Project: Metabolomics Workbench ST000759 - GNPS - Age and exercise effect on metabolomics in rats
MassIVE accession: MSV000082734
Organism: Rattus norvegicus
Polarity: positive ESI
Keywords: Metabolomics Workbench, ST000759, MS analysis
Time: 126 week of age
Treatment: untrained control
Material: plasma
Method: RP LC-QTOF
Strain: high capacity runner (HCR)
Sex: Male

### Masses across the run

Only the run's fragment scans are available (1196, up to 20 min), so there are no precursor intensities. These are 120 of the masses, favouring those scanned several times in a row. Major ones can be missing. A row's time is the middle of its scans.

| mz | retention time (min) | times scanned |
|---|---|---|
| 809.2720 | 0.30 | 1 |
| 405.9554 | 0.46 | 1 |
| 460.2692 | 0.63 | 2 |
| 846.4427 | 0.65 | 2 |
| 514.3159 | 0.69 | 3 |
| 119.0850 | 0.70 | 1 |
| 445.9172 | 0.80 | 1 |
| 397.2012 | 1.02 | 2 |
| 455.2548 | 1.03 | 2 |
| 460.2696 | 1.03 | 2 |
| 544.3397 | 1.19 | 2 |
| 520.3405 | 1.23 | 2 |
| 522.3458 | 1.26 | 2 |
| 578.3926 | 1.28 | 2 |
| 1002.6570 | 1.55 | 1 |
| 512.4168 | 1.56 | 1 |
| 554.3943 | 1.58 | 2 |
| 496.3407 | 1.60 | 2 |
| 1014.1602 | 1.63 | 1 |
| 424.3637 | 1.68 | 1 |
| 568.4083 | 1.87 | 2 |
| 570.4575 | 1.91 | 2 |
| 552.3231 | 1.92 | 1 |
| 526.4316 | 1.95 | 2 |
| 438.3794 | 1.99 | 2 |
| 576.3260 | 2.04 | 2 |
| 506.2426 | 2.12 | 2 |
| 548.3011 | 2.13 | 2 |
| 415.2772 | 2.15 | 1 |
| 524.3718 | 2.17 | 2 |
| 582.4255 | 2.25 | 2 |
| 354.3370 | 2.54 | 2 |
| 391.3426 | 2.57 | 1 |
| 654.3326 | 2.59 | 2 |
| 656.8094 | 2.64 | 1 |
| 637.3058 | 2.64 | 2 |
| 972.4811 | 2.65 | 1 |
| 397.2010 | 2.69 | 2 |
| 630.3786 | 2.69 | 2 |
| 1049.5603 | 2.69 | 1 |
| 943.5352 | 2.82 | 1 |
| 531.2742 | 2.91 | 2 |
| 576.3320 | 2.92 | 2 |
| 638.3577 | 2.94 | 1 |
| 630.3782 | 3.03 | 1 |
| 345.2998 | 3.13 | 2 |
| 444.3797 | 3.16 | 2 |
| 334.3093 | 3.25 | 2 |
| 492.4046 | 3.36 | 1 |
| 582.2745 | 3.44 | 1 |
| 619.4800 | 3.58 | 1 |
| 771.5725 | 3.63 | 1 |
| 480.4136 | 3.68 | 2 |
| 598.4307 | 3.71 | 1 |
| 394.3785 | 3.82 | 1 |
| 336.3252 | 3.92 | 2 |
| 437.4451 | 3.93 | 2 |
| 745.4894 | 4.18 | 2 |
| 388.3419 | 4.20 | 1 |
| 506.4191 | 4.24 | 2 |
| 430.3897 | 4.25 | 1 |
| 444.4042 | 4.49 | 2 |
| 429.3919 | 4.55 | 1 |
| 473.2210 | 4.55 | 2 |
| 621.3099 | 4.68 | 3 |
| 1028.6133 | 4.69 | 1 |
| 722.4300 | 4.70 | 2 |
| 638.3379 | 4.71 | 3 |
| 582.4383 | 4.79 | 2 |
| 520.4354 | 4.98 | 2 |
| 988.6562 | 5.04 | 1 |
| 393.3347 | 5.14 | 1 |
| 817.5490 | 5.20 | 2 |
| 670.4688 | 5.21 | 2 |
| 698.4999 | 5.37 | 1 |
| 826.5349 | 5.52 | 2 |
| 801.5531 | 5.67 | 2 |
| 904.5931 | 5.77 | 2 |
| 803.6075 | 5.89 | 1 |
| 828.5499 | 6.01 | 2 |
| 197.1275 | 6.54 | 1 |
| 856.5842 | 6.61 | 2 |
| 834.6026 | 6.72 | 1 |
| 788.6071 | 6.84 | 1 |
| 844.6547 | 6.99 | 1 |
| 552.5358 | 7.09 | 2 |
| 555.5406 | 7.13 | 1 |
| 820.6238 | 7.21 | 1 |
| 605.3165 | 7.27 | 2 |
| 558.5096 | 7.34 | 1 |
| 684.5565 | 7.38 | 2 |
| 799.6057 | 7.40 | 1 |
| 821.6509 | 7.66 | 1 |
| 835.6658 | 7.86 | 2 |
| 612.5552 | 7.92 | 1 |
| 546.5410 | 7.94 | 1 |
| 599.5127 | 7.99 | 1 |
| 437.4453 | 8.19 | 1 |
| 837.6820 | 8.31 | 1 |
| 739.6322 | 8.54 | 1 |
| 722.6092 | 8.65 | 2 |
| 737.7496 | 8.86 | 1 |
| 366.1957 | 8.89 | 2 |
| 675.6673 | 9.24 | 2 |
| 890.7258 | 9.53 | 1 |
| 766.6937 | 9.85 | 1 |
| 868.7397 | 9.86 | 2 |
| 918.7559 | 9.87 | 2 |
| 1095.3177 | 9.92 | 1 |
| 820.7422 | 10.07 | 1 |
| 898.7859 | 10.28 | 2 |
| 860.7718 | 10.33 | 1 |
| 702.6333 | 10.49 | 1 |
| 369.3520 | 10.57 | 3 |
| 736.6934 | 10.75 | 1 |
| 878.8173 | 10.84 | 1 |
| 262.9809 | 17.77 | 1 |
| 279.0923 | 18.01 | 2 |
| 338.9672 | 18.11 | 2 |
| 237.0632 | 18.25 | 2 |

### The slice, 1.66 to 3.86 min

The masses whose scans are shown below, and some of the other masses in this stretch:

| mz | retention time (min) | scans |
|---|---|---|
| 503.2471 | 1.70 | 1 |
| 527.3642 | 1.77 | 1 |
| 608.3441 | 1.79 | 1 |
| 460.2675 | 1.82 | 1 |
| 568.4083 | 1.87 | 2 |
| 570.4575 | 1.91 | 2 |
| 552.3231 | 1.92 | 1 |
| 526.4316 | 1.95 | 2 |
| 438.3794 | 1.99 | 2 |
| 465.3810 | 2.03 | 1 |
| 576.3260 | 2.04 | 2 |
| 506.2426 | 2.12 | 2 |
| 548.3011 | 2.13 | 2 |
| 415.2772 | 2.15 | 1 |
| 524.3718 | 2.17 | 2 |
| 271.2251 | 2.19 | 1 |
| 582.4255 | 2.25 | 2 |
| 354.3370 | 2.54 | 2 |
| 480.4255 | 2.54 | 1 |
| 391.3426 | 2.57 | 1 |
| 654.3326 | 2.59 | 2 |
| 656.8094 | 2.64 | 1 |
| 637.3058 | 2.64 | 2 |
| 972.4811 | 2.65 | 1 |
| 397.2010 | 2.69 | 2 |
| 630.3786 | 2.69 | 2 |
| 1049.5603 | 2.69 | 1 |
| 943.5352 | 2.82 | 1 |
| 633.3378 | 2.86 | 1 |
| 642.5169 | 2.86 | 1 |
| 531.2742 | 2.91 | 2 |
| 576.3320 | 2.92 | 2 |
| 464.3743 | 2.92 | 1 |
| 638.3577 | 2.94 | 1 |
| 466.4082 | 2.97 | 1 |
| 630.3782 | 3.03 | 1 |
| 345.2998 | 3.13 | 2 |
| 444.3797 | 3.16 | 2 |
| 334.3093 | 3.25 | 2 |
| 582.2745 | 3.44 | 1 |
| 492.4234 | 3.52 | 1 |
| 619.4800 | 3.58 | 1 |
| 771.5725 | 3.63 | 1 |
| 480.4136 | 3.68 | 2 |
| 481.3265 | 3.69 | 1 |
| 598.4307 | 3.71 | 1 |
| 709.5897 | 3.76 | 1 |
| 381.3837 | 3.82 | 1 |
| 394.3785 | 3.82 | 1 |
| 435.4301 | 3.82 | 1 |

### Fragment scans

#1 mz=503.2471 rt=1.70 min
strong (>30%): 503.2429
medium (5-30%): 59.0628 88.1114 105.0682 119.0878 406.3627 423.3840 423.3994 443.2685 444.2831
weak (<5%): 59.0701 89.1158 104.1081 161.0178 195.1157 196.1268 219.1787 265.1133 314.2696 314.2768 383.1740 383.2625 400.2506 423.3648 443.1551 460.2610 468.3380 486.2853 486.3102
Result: Low-mass fragments fit 104.1081 C5H14NO+, 88.1114 C5H14N+.

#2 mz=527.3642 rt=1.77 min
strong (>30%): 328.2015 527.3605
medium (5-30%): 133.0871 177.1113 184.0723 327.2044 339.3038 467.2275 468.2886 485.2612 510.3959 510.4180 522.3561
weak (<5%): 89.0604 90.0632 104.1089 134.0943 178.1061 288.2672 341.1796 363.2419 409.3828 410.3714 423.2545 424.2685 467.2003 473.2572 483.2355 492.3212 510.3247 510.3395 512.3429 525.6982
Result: Low-mass fragments fit 133.0871 C6H13O3+, 89.0604 C4H9O2+. Often a marker: 133.0871 (polyethylene glycol unit); isomers are possible.

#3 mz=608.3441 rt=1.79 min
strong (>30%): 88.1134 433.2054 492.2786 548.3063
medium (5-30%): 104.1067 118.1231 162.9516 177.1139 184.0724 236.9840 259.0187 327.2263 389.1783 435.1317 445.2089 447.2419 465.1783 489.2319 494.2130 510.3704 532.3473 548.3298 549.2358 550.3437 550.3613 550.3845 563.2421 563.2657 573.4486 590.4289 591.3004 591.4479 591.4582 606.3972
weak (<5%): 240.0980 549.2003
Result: Low-mass fragments fit 118.1231 C6H16NO+, 104.1067 C5H14NO+. Often a marker: 104.1067 (choline); isomers are possible.

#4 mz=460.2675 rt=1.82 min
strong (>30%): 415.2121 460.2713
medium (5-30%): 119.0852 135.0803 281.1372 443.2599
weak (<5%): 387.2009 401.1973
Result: Ion formula probably C26H38NO6+. Confidence 0.59.
Assigned peaks: 119.0852 C9H11+; 135.0803 C9H11O+; 281.1372 C15H21O5+; 401.1973 C23H29O6+ loss of C3H9N; 415.2121 C24H31O6+ loss of C2H7N; 460.2713 C26H38NO6+ (precursor)

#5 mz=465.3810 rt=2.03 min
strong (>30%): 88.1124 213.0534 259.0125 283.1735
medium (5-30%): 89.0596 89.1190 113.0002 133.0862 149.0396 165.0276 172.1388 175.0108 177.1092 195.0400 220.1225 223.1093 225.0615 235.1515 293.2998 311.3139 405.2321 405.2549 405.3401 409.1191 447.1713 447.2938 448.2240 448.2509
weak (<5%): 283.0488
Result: Low-mass fragments fit 89.0596 C4H9O2+, 88.1124 C5H14N+.

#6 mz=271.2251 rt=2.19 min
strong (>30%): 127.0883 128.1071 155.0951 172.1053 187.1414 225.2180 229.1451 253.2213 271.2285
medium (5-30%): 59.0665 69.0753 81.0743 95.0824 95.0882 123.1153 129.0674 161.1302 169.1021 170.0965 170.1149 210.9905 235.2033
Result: Neutral losses: 2 H2O to 235.2033.

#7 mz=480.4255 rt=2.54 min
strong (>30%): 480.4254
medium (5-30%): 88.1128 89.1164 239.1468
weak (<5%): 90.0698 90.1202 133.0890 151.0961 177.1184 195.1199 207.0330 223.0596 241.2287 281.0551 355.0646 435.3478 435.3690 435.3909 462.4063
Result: Neutral losses: C2H7N to 435.3690. Low-mass fragments fit 88.1128 C5H14N+.

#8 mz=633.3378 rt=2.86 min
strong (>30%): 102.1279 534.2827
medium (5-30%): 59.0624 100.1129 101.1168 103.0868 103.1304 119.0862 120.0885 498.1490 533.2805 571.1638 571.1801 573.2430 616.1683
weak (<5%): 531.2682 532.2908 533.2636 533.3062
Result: Low-mass fragments fit 119.0862 C9H11+, 103.0868 C4H11N2O+, 102.1279 C6H16N+, 100.1129 C6H14N+.

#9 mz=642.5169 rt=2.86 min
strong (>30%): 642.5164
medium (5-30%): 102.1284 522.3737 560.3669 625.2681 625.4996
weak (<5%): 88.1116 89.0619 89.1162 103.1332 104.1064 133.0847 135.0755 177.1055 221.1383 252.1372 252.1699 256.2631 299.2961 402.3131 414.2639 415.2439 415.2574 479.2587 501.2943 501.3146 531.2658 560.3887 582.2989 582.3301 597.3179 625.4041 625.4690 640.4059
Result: The ion is C33H72NO10+. This scan alone may not settle the call.

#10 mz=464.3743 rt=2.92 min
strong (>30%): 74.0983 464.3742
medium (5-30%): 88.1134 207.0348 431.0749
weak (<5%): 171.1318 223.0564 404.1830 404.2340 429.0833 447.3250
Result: Ion formula probably C28H50NO4+. This scan alone may not settle the call.

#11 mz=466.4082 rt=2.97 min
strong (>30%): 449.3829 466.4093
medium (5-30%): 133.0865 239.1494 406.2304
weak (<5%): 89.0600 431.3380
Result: [M+NH4]+ of C25H52O6; a weak lead is CCCCCCCCCCCCCCCOCCOCCOCCOCCOCCO or something close to it. Confidence 0.58. Likely class: Organooxygen compounds.
Assigned peaks: 239.1494 C10H23O6+; 449.3829 C25H53O6+ loss of NH3; 466.4093 C25H56NO6+ (precursor)

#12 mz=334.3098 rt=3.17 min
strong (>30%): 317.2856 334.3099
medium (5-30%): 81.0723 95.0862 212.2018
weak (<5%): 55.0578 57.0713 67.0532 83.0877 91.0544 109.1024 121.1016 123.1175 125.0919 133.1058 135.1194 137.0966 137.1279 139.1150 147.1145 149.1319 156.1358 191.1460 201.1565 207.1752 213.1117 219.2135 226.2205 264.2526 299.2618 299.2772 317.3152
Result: The ion is C22H40NO+. This scan alone may not settle the call. Confidence 0.93.
Assigned peaks: 91.0544 C7H7+; 95.0862 C7H11+; 121.1016 C9H13+; 123.1175 C9H15+; 137.0966 C9H13O+; 149.1319 C11H17+; 207.1752 C14H23O+; 212.2018 C13H26NO+; 317.2856 C22H37O+ loss of NH3; 334.3099 C22H40NO+ (precursor)

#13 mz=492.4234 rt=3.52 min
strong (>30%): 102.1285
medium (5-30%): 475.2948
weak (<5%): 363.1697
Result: Low-mass fragments fit 102.1285 C6H16N+. Tentative formulas, best first: C27H58NO6+, score 0.11.

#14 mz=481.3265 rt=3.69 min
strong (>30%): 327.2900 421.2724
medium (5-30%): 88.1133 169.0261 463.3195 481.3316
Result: Tentative formulas, best first: C24H50O7P+, score 0.48.

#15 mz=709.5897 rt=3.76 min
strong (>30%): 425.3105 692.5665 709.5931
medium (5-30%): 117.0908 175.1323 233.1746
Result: Neutral losses: NH3 to 692.5665. Tentative formulas, best first: C38H81N2O9+, score 0.38.

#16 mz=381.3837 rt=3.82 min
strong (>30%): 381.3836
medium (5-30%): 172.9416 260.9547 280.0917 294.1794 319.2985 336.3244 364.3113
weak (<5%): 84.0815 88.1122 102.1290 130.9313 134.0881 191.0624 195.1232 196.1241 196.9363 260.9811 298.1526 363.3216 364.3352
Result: Low-mass fragments fit 88.1122 C5H14N+, 84.0815 C5H10N+.

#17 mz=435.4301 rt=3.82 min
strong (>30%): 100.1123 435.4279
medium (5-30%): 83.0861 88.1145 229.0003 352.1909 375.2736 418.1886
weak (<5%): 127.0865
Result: Low-mass fragments fit 100.1123 C6H14N+, 83.0861 C6H11+. Tentative formulas, best first: C28H55N2O+, score 0.28.

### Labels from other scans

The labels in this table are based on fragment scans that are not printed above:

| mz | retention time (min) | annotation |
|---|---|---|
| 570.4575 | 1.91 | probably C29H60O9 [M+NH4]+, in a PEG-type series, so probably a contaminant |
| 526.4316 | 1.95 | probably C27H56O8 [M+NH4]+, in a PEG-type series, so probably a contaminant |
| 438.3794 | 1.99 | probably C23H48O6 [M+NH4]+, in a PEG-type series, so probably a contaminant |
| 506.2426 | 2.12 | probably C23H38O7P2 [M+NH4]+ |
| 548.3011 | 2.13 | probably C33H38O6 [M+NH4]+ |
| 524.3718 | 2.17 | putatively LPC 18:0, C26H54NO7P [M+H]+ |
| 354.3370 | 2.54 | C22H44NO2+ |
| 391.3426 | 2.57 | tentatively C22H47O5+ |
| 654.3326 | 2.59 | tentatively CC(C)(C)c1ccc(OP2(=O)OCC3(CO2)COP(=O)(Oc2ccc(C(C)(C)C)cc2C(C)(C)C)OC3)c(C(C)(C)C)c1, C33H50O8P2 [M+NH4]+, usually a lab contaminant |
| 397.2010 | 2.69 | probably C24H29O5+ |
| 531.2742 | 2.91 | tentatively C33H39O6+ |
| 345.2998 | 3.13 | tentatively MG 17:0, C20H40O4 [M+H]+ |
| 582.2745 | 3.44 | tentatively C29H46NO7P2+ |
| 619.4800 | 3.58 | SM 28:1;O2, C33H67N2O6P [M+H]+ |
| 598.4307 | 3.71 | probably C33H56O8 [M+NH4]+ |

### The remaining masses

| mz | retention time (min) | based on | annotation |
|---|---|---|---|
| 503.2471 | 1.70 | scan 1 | unlabelled |
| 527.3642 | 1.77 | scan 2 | unlabelled |
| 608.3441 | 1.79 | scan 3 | unlabelled |
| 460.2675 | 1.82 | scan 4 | tentatively C26H38NO6+ |
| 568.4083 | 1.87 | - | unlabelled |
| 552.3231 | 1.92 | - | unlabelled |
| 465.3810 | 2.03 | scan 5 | unlabelled |
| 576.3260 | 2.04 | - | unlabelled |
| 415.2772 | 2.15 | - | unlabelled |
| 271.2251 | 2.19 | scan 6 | unlabelled |
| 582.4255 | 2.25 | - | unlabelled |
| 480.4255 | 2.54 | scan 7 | unlabelled |
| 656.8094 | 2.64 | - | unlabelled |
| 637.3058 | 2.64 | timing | probably [M+H]+ of the molecule that gives 654.3326 (C33H50O8P2), usually a lab contaminant |
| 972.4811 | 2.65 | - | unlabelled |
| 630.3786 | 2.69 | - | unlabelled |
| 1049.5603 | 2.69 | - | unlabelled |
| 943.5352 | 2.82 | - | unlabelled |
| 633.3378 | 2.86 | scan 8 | unlabelled |
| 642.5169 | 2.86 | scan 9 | probably C33H72NO10+ |
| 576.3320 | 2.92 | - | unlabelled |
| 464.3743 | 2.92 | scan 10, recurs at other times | tentatively C28H50NO4+ (perhaps background, or a peak's tail) |
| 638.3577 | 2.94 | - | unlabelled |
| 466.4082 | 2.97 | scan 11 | tentatively CCCCCCCCCCCCCCCOCCOCCOCCOCCOCCO or an isomer, C25H52O6 [M+NH4]+, usually a lab contaminant |
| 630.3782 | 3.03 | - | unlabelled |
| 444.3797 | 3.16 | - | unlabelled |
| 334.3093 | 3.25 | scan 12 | probably C22H40NO+ |
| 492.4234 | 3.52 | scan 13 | unlabelled |
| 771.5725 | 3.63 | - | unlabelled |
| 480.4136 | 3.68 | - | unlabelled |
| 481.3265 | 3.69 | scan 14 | unlabelled |
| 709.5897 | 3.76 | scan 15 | unlabelled |
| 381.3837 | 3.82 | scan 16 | unlabelled |
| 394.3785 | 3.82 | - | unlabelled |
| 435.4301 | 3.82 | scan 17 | unlabelled |

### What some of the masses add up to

- At 2.59 min, 2 masses probably come from one molecule, tentatively CC(C)(C)c1ccc(OP2(=O)OCC3(CO2)COP(=O)(Oc2ccc(C(C)(C)C)cc2C(C)(C)C)OC3)c(C(C)(C)C)c1 (C33H50O8P2), usually a lab contaminant: 654.3326 [M+NH4]+ and 637.3058 [M+H]+.